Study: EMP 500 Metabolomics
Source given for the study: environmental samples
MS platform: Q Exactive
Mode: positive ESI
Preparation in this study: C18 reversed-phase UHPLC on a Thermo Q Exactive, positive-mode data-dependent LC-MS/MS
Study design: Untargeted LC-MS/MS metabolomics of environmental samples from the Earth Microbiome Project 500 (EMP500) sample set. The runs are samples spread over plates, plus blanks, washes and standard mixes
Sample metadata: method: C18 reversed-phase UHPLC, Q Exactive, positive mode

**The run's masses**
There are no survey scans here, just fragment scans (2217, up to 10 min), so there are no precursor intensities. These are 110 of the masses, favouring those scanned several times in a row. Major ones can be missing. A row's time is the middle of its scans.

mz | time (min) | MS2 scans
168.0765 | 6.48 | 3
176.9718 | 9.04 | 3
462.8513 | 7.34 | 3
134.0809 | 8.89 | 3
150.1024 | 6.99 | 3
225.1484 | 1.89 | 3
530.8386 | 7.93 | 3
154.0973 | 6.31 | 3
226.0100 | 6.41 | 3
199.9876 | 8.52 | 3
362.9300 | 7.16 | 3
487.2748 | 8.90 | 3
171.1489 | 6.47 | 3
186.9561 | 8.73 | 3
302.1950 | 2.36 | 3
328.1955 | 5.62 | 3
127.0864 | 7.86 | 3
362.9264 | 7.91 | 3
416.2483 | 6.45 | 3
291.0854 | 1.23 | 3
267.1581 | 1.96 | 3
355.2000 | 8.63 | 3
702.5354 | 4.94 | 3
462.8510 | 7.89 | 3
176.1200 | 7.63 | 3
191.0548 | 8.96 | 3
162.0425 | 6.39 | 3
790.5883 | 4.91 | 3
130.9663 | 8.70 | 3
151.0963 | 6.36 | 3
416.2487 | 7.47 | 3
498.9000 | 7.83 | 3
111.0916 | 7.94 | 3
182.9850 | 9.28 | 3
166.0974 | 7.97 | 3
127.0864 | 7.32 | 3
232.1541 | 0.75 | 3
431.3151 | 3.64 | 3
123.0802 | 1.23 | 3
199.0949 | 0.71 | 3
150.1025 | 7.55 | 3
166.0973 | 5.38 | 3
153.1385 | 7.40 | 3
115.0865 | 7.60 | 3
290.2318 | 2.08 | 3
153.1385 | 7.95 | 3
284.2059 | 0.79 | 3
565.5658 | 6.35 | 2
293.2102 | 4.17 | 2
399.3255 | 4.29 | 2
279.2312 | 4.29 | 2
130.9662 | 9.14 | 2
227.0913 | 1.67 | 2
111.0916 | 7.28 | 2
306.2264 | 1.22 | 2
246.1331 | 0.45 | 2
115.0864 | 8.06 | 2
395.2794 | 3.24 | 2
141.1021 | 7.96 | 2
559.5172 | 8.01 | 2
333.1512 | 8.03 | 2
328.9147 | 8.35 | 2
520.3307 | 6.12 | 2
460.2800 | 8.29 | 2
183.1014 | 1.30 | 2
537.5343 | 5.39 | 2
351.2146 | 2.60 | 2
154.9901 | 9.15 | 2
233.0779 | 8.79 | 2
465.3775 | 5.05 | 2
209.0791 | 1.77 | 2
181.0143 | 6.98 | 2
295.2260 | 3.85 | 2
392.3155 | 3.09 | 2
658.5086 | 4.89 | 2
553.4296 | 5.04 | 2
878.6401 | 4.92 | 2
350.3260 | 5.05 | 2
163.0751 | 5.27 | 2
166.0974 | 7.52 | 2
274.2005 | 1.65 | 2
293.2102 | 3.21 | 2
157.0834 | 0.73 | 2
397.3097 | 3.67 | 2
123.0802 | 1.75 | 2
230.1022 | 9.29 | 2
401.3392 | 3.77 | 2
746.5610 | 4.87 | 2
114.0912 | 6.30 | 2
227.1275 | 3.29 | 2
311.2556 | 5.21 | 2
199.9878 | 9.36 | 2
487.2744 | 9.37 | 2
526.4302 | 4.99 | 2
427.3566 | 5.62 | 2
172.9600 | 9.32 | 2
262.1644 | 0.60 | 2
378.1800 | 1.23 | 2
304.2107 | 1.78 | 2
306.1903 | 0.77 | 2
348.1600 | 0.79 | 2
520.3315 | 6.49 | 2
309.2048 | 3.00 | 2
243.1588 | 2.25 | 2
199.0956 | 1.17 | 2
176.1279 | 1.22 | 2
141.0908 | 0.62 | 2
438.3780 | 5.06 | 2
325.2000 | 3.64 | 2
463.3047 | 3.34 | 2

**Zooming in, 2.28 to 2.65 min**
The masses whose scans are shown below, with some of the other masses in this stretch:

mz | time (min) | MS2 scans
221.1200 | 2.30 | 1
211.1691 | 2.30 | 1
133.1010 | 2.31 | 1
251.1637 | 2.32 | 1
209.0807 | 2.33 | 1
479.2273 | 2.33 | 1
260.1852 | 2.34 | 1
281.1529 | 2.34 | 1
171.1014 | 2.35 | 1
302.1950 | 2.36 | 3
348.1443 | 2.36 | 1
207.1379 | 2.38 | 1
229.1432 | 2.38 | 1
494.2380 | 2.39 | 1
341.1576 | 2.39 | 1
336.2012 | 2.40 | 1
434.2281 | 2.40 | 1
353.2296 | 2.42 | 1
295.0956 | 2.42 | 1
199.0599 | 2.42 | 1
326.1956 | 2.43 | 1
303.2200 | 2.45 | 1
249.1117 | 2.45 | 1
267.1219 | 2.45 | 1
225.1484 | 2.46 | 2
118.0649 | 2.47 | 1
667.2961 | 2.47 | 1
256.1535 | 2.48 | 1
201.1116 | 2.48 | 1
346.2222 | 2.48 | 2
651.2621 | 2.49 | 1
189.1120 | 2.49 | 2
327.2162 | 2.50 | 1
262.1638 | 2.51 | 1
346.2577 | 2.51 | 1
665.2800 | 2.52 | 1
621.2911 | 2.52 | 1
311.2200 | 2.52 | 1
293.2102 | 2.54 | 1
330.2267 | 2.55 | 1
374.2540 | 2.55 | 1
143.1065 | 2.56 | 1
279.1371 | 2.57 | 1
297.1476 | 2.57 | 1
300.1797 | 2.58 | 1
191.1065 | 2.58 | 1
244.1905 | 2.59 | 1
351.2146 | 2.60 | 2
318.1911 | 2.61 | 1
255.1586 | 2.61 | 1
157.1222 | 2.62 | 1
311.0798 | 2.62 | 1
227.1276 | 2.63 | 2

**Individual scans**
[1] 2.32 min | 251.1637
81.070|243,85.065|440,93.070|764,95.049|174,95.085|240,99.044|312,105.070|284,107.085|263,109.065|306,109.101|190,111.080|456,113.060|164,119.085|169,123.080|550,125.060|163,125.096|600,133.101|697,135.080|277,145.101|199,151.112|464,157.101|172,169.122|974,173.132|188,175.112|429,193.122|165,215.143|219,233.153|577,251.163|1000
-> Composition C15H23O3+; not identified further.
Annotated peaks: 81.070 = C6H9+; 85.065 = C5H9O+; 93.070 = C7H9+; 95.049 = C6H7O+; 95.085 = C7H11+; 99.044 = C5H7O2+; 105.070 = C8H9+; 107.085 = C8H11+; 109.065 = C7H9O+; 109.101 = C8H13+; 111.080 = C7H11O+; 113.060 = C6H9O2+; 119.085 = C9H11+; 123.080 = C8H11O+; 125.060 = C7H9O2+; 125.096 = C8H13O+; 133.101 = C10H13+; 135.080 = C9H11O+; 145.101 = C11H13+; 151.112 = C10H15O+; 157.101 = C12H13+; 169.122 = C10H17O2+; 173.132 = C13H17+; 175.112 = C12H15O+; 193.122 = C12H17O2+; 215.143 = C15H19O+; 233.153 = C15H21O2+; 251.163 = precursor

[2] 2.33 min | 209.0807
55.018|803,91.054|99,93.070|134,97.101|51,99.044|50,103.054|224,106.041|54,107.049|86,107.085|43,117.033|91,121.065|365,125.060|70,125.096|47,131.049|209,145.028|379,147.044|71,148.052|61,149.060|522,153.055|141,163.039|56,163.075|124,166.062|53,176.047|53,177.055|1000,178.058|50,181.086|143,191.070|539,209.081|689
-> [M+H]+, C11H12O4, COc1cc(C=CC=O)cc(OC)c1O, Sinapaldehyde [level 2].
Annotated peaks: 55.018 = C3H3O+; 91.054 = C7H7+ benzyl/tropylium; 93.070 = C7H9+; 103.054 = C8H7+; 107.049 = C7H7O+; 117.033 = C8H5O+; 121.065 = C8H9O+; 131.049 = C9H7O+; 145.028 = C9H5O2+; 147.044 = C9H7O2+ coumaroyl acylium; 149.060 = C9H9O2+; 153.055 = C8H9O3+ from *c1cc(OC)c(O)c(OC)c1; 177.055 = C10H9O3+ feruloyl acylium; 191.070 = C11H11O3+; 209.081 = precursor

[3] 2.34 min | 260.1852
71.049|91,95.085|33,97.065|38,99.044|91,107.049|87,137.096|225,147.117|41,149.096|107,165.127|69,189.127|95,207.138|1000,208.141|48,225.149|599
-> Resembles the [M+NH4]+ spectrum of a known compound (CC(C)(O)C1CC=C(CCO)C(O)C1, m/z 218.1751); the precursor differs by +C2H2O. Likely C13H22O4, observed as [M+NH4]+. The link is tentative.
Annotated peaks: 95.085 = C7H11+; 97.065 = C6H9O+; 137.096 = C9H13O+; 147.117 = C11H15+; 149.096 = C10H13O+; 165.127 = C11H17O+; 189.127 = C13H17O+; 207.138 = C13H19O2+; 225.149 = C13H21O3+

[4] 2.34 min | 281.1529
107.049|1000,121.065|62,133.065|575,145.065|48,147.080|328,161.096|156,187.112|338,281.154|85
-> Composition C19H21O2+; not identified further.
Annotated peaks: 107.049 = C7H7O+; 121.065 = C8H9O+; 133.065 = C9H9O+; 145.065 = C10H9O+; 147.080 = C10H11O+; 161.096 = C11H13O+; 187.112 = C13H15O+; 281.154 = precursor

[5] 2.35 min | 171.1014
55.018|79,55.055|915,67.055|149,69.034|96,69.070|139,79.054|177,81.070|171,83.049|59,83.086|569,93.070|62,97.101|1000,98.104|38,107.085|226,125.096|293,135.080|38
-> Composition C9H15O3+; not identified further.
Annotated peaks: 55.018 = C3H3O+; 55.055 = C4H7+; 67.055 = C5H7+; 69.034 = C4H5O+; 69.070 = C5H9+; 79.054 = C6H7+; 81.070 = C6H9+; 83.049 = C5H7O+; 83.086 = C6H11+; 93.070 = C7H9+; 97.101 = C7H13+; 107.085 = C8H11+; 125.096 = C8H13O+

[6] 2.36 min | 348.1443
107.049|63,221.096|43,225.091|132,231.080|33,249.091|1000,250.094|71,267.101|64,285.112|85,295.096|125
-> Likely formula C18H18O6 ([M+NH4]+, ion C18H22NO6+).
Annotated peaks: 107.049 = C7H7O+; 221.096 = C16H13O+; 225.091 = C15H13O2+; 249.091 = C17H13O2+; 267.101 = C17H15O3+; 285.112 = C17H17O4+; 295.096 = C18H15O4+

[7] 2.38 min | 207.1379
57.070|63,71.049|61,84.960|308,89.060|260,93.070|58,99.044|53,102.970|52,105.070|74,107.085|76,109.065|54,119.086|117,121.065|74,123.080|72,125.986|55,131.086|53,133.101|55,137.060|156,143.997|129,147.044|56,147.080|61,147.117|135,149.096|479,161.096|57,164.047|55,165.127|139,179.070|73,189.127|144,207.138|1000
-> Elutes with scan 3, and the two masses fit one molecule, C13H22O4, as [M+NH4]+ there and [M+H-2H2O]+ here. The ion is then C13H19O2+.
Annotated peaks: 57.070 = C4H9+; 71.049 = C4H7O+; 93.070 = C7H9+; 99.044 = C5H7O2+; 105.070 = C8H9+; 107.085 = C8H11+; 109.065 = C7H9O+; 119.086 = C9H11+; 121.065 = C8H9O+; 123.080 = C8H11O+; 131.086 = C10H11+; 133.101 = C10H13+; 137.060 = C8H9O2+; 147.080 = C10H11O+; 147.117 = C11H15+; 149.096 = C10H13O+; 161.096 = C11H13O+; 165.127 = C11H17O+; 189.127 = C13H17O+; 207.138 = precursor

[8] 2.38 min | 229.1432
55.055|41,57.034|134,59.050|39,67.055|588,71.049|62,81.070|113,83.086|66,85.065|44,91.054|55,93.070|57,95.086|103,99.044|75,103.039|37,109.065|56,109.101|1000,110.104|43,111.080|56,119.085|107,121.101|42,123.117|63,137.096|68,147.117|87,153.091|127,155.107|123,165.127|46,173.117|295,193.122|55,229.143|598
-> Likely formula C12H20O4 ([M+H]+, ion C12H21O4+).
Annotated peaks: 55.055 = C4H7+; 57.034 = C3H5O+; 67.055 = C5H7+; 71.049 = C4H7O+; 81.070 = C6H9+; 83.086 = C6H11+; 85.065 = C5H9O+; 91.054 = C7H7+; 93.070 = C7H9+; 95.086 = C7H11+; 99.044 = C5H7O2+; 109.065 = C7H9O+; 109.101 = C8H13+; 111.080 = C7H11O+; 119.085 = C9H11+; 121.101 = C9H13+; 123.117 = C9H15+; 137.096 = C9H13O+; 147.117 = C11H15+; 153.091 = C9H13O2+; 155.107 = C9H15O2+; 165.127 = C11H17O+; 173.117 = C9H17O3+; 193.122 = C12H17O2+; 229.143 = precursor

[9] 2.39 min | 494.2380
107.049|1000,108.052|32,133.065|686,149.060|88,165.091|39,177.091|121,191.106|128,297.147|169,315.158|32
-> [M+NH4]+, C25H32O9, O=C(CCc1ccc(O)cc1)CC(CCc1ccc(O)cc1)OC1OC(CO)C(O)C(O)C1O, 1,7-bis(4-hydroxyphenyl)-5-[(2R,3R,4S,5S,6R)-3,4,5-trihydroxy-6-(hydroxymethyl)oxan-2-yl]oxyheptan-3-one [level 2] Stereochemistry is not determined.
Annotated peaks: 107.049 = C7H7O+; 133.065 = C9H9O+; 149.060 = C9H9O2+; 165.091 = C10H13O2+; 177.091 = C11H13O2+; 191.106 = C12H15O2+; 297.147 = C19H21O3+; 315.158 = C19H23O4+

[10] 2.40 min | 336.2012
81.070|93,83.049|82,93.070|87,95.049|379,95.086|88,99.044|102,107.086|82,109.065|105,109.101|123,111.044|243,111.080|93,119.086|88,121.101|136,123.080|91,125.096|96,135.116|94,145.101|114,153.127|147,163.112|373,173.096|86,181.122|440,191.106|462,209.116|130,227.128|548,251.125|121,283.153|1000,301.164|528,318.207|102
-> Likely formula C15H26O7 ([M+NH4]+, ion C15H30NO7+).
Annotated peaks: 81.070 = C6H9+; 83.049 = C5H7O+; 93.070 = C7H9+; 95.049 = C6H7O+; 95.086 = C7H11+; 99.044 = C5H7O2+; 107.086 = C8H11+; 109.065 = C7H9O+; 109.101 = C8H13+; 111.044 = C6H7O2+; 111.080 = C7H11O+; 119.086 = C9H11+; 121.101 = C9H13+; 123.080 = C8H11O+; 125.096 = C8H13O+; 135.116 = C10H15+; 145.101 = C11H13+; 153.127 = C10H17O+; 163.112 = C11H15O+; 173.096 = C12H13O+; 181.122 = C11H17O2+; 191.106 = C12H15O2+; 209.116 = C12H17O3+; 227.128 = C12H19O4+; 283.153 = C15H23O5+; 301.164 = C15H25O6+

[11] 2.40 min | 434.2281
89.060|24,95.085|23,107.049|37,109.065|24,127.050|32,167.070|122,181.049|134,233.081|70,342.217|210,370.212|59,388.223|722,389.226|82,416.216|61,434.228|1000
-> Losses from the precursor: CH2O2 to 388.223. Ranked ion formulas (unconfirmed): C22H32N3O6+ 0.85. Top candidate: [M+H]+ of C22H31N3O6. Under C22H32N3O6+: peaks explained: 416.216 C22H30N3O5+, 388.223 C21H30N3O4+, 370.212 C21H28N3O3+, 342.217 C20H28N3O2+, 233.081 C13H13O4+, 181.049 C9H9O4+, 167.070 C9H11O3+, 127.050 C5H7N2O2+, 107.049 C7H7O+.

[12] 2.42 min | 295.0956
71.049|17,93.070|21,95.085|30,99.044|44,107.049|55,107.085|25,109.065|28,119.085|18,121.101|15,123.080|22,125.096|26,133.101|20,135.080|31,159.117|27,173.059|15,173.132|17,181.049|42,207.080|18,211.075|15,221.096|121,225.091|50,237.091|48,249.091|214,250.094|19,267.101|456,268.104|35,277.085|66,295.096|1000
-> Elutes with scan 6, and the two masses fit one molecule, C18H18O6, as [M+NH4]+ there and [M+H-2H2O]+ here. So this ion is probably C18H15O4+.
Annotated peaks: 93.070 = C7H9+; 99.044 = C5H7O2+; 107.049 = C7H7O+; 109.065 = C7H9O+; 181.049 = C9H9O4+; 207.080 = C15H11O+; 221.096 = C16H13O+; 225.091 = C15H13O2+; 237.091 = C16H13O2+; 249.091 = C17H13O2+; 267.101 = C17H15O3+; 277.085 = C18H13O3+; 295.096 = precursor

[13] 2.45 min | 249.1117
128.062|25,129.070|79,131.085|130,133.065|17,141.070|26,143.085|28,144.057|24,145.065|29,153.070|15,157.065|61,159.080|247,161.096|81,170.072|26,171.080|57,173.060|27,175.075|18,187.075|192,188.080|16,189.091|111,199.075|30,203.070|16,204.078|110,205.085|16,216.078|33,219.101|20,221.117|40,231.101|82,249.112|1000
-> Composition C14H17O4+; not identified further.
Annotated peaks: 128.062 = C10H8+•; 129.070 = C10H9+; 131.085 = C10H11+; 133.065 = C9H9O+; 141.070 = C11H9+; 143.085 = C11H11+; 145.065 = C10H9O+; 153.070 = C12H9+; 157.065 = C11H9O+; 159.080 = C11H11O+; 161.096 = C11H13O+; 170.072 = C12H10O+•; 171.080 = C12H11O+; 173.060 = C11H9O2+; 175.075 = C11H11O2+; 187.075 = C12H11O2+; 189.091 = C12H13O2+; 199.075 = C13H11O2+; 203.070 = C12H11O3+; 204.078 = C12H12O3+•; 205.085 = C12H13O3+; 216.078 = C13H12O3+•; 219.101 = C13H15O3+; 221.117 = C13H17O3+; 231.101 = C14H15O3+; 249.112 = precursor

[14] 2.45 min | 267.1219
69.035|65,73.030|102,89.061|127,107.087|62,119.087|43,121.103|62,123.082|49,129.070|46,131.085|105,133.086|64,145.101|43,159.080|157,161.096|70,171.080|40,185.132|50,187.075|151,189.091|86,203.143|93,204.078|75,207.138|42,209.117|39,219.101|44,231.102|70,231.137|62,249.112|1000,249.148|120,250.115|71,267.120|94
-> Likely formula C14H18O5 ([M+H]+, ion C14H19O5+).
Annotated peaks: 129.070 = C10H9+; 131.085 = C10H11+; 133.086 = C6H13O3+; 145.101 = C11H13+; 159.080 = C11H11O+; 161.096 = C11H13O+; 171.080 = C12H11O+; 187.075 = C12H11O2+; 189.091 = C12H13O2+; 219.101 = C13H15O3+; 231.102 = C14H15O3+; 249.112 = C14H17O4+; 267.120 = precursor

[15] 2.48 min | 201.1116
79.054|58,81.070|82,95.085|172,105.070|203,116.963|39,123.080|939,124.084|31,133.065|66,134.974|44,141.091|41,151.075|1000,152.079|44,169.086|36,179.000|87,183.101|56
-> Composition C10H17O4+; not identified further.
Annotated peaks: 79.054 = C6H7+; 81.070 = C6H9+; 95.085 = C7H11+; 105.070 = C8H9+; 123.080 = C8H11O+; 133.065 = C9H9O+; 141.091 = C8H13O2+; 151.075 = C9H11O2+; 183.101 = C10H15O3+

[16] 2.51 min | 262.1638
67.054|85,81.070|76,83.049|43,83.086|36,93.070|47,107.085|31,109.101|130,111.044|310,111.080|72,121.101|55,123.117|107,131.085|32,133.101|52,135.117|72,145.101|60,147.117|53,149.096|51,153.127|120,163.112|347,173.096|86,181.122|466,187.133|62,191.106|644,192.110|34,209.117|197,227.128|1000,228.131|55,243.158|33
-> Likely formula C12H20O5 ([M+NH4]+, ion C12H24NO5+).
Annotated peaks: 67.054 = C5H7+; 81.070 = C6H9+; 83.049 = C5H7O+; 93.070 = C7H9+; 109.101 = C8H13+; 111.044 = C6H7O2+; 111.080 = C7H11O+; 121.101 = C9H13+; 123.117 = C9H15+; 133.101 = C10H13+; 135.117 = C10H15+; 145.101 = C11H13+; 147.117 = C11H15+; 149.096 = C10H13O+; 153.127 = C10H17O+; 163.112 = C11H15O+; 173.096 = C12H13O+; 181.122 = C11H17O2+; 187.133 = C10H19O3+; 191.106 = C12H15O2+; 209.117 = C12H17O3+; 227.128 = C12H19O4+

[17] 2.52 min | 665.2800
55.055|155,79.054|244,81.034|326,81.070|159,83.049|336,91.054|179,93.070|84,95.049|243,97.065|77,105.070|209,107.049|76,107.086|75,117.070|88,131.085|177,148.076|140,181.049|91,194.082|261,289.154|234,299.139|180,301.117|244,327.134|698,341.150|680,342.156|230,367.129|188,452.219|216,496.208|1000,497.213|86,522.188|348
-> Tentative composition C34H41N4O10+. A better scan would help confirm this.
Annotated peaks: 55.055 = C4H7+; 79.054 = C6H7+; 81.034 = C5H5O+; 81.070 = C6H9+; 83.049 = C5H7O+; 91.054 = C7H7+; 93.070 = C7H9+; 95.049 = C6H7O+; 97.065 = C6H9O+; 105.070 = C8H9+; 107.049 = C7H7O+; 107.086 = C8H11+; 117.070 = C9H9+; 131.085 = C10H11+; 148.076 = C9H10NO+; 181.049 = C9H9O4+; 194.082 = C10H12NO3+; 289.154 = C16H21N2O3+; 299.139 = C17H19N2O3+; 301.117 = C16H17N2O4+; 327.134 = C18H19N2O4+; 341.150 = C19H21N2O4+; 342.156 = C16H24NO7+; 367.129 = C20H19N2O5+; 452.219 = C25H30N3O5+; 496.208 = C26H30N3O7+; 522.188 = C27H28N3O8+

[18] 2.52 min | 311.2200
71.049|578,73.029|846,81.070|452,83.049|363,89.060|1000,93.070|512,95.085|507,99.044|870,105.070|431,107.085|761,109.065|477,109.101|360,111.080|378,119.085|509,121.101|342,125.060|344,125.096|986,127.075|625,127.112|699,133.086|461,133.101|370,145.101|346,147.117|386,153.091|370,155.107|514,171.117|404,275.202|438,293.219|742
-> Likely formula C18H30O4 ([M+H]+, ion C18H31O4+).
Annotated peaks: 71.049 = C4H7O+; 73.029 = C3H5O2+; 81.070 = C6H9+; 83.049 = C5H7O+; 93.070 = C7H9+; 95.085 = C7H11+; 99.044 = C5H7O2+; 105.070 = C8H9+; 107.085 = C8H11+; 109.065 = C7H9O+; 109.101 = C8H13+; 111.080 = C7H11O+; 119.085 = C9H11+; 121.101 = C9H13+; 125.060 = C7H9O2+; 125.096 = C8H13O+; 127.075 = C7H11O2+; 127.112 = C8H15O+; 133.101 = C10H13+; 145.101 = C11H13+; 147.117 = C11H15+; 153.091 = C9H13O2+; 155.107 = C9H15O2+; 171.117 = C13H15+; 275.202 = C18H27O2+

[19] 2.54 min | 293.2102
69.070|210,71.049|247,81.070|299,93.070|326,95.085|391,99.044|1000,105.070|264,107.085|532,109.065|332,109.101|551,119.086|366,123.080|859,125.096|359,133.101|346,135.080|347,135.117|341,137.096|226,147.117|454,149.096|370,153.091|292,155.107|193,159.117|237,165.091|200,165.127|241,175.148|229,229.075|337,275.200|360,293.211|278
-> Composition C18H29O3+; not identified further.
Annotated peaks: 69.070 = C5H9+; 71.049 = C4H7O+; 81.070 = C6H9+; 93.070 = C7H9+; 95.085 = C7H11+; 99.044 = C5H7O2+; 105.070 = C8H9+; 107.085 = C8H11+; 109.065 = C7H9O+; 109.101 = C8H13+; 119.086 = C9H11+; 123.080 = C8H11O+; 125.096 = C8H13O+; 133.101 = C10H13+; 135.080 = C9H11O+; 135.117 = C10H15+; 137.096 = C9H13O+; 147.117 = C11H15+; 149.096 = C10H13O+; 153.091 = C9H13O2+; 155.107 = C9H15O2+; 159.117 = C12H15+; 165.091 = C10H13O2+; 165.127 = C11H17O+; 175.148 = C13H19+; 275.200 = C18H27O2+; 293.211 = precursor

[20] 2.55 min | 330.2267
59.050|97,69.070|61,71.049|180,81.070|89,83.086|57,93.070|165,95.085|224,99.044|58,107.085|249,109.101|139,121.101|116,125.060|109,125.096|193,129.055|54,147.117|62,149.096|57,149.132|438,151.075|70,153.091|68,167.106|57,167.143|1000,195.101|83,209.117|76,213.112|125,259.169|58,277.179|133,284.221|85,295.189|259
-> Likely formula C17H28O5 ([M+NH4]+, ion C17H32NO5+).
Annotated peaks: 59.050 = C3H7O+; 69.070 = C5H9+; 71.049 = C4H7O+; 81.070 = C6H9+; 83.086 = C6H11+; 93.070 = C7H9+; 95.085 = C7H11+; 99.044 = C5H7O2+; 107.085 = C8H11+; 109.101 = C8H13+; 121.101 = C9H13+; 125.060 = C7H9O2+; 125.096 = C8H13O+; 129.055 = C6H9O3+; 147.117 = C11H15+; 149.096 = C10H13O+; 149.132 = C11H17+; 151.075 = C9H11O2+; 153.091 = C9H13O2+; 167.106 = C10H15O2+; 167.143 = C11H19O+; 213.112 = C11H17O4+; 259.169 = C17H23O2+; 277.179 = C17H25O3+; 284.221 = C16H30NO3+; 295.189 = C17H27O4+

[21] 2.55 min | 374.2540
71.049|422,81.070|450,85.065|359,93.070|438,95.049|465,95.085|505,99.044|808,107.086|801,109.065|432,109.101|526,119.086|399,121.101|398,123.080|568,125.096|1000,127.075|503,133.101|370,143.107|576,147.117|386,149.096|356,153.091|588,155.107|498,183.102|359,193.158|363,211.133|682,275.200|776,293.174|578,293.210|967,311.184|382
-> Likely formula C19H32O6 ([M+NH4]+, ion C19H36NO6+).
Annotated peaks: 71.049 = C4H7O+; 81.070 = C6H9+; 85.065 = C5H9O+; 93.070 = C7H9+; 95.049 = C6H7O+; 95.085 = C7H11+; 99.044 = C5H7O2+; 107.086 = C8H11+; 109.065 = C7H9O+; 109.101 = C8H13+; 119.086 = C9H11+; 121.101 = C9H13+; 123.080 = C8H11O+; 125.096 = C8H13O+; 127.075 = C7H11O2+; 133.101 = C10H13+; 143.107 = C8H15O2+; 147.117 = C11H15+; 149.096 = C10H13O+; 153.091 = C9H13O2+; 155.107 = C9H15O2+; 183.102 = C10H15O3+; 193.158 = C13H21O+; 211.133 = C12H19O3+; 275.200 = C18H27O2+; 293.174 = C17H25O4+; 293.210 = C18H29O3+; 311.184 = C17H27O5+

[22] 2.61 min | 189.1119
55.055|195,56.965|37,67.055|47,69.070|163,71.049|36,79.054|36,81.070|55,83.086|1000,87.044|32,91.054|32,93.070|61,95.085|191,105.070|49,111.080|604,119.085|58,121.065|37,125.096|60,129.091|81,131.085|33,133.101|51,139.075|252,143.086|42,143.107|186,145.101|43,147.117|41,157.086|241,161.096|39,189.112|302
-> Composition C9H17O4+; not identified further.
Annotated peaks: 55.055 = C4H7+; 67.055 = C5H7+; 69.070 = C5H9+; 81.070 = C6H9+; 83.086 = C6H11+; 93.070 = C7H9+; 95.085 = C7H11+; 105.070 = C8H9+; 111.080 = C7H11O+; 125.096 = C8H13O+; 129.091 = C7H13O2+; 139.075 = C8H11O2+; 143.107 = C8H15O2+; 157.086 = C8H13O3+; 189.112 = precursor

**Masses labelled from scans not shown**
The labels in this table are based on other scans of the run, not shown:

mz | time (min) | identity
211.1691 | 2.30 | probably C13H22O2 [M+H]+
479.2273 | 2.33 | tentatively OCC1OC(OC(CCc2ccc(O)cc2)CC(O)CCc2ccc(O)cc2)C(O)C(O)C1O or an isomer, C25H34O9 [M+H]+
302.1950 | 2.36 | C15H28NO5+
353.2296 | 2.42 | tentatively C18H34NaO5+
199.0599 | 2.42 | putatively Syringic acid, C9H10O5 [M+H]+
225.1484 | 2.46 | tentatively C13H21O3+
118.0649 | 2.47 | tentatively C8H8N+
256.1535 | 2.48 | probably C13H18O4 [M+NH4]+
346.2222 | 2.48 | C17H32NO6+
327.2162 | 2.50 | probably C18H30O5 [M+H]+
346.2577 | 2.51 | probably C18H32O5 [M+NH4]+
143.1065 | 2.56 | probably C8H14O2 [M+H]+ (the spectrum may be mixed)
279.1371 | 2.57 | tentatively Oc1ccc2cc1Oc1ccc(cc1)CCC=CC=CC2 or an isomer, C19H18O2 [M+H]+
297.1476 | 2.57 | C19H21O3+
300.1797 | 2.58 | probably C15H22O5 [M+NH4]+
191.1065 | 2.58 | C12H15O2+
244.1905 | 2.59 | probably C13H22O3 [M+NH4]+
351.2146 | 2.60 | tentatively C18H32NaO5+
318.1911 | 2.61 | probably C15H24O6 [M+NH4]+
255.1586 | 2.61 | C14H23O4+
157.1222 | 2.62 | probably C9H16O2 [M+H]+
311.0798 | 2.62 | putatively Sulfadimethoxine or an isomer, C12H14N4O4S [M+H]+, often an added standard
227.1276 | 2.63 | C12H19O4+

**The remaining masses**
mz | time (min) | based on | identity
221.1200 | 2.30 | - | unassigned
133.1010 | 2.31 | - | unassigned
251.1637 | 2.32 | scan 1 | C15H23O3+
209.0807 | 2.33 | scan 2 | putatively Sinapaldehyde, C11H12O4 [M+H]+
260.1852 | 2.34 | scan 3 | probably C13H22O4 [M+NH4]+
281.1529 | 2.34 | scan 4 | C19H21O2+
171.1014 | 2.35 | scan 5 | C9H15O3+
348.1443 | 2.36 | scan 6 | probably C18H18O6 [M+NH4]+
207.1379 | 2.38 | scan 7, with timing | probably [M+H-2H2O]+ of the molecule that gives 260.1852 (C13H22O4)
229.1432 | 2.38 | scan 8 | probably C12H20O4 [M+H]+
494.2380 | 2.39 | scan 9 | putatively 1,7-bis(4-hydroxyphenyl)-5-[(2R,3R,4S,5S,6R)-3,4,5-trihydroxy-6-(hydroxymethyl)oxan-2-yl]oxyheptan-3-one or an isomer, C25H32O9 [M+NH4]+
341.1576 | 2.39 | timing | probably [M+Na]+ of the molecule that gives 336.2012 (C15H26O7)
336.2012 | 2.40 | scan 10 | probably C15H26O7 [M+NH4]+
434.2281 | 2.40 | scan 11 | unassigned
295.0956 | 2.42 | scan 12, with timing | probably [M+H-2H2O]+ of the molecule that gives 348.1443 (C18H18O6)
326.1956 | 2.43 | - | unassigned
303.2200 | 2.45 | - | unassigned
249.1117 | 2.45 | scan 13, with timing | probably [M+H-H2O]+ of the molecule that gives 267.1219 (C14H18O5)
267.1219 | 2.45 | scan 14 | probably C14H18O5 [M+H]+
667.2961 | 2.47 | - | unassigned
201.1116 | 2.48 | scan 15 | C10H17O4+
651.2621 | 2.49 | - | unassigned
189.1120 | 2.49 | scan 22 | C9H17O4+
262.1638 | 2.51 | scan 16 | probably C12H20O5 [M+NH4]+
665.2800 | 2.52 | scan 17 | tentatively C34H41N4O10+
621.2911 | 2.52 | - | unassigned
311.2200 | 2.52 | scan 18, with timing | probably [M+H-H2O]+ of the molecule that gives 346.2577 (C18H32O5)
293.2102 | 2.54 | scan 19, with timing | probably [M+H-2H2O]+ of the molecule that gives 346.2577 (C18H32O5)
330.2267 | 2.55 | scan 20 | probably C17H28O5 [M+NH4]+
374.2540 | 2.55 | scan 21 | probably C19H32O6 [M+NH4]+

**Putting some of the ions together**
- At 2.34 min, 2 masses probably come from one molecule, C13H22O4: 260.1852 [M+NH4]+ and 207.1379 [M+H-2H2O]+.
- At 2.36 min, 2 masses probably come from one molecule, C18H18O6: 348.1443 [M+NH4]+ and 295.0956 [M+H-2H2O]+.
- At 2.40 min, 2 masses probably come from one molecule, C15H26O7: 336.2012 [M+NH4]+ and 341.1576 [M+Na]+.
- At 2.45 min, 2 masses probably come from one molecule, C14H18O5: 267.1219 [M+H]+ and 249.1117 [M+H-H2O]+.
- At 2.51 min, 3 masses probably come from one molecule, C18H32O5: 346.2577 [M+NH4]+, 311.2200 [M+H-H2O]+ and 293.2102 [M+H-2H2O]+.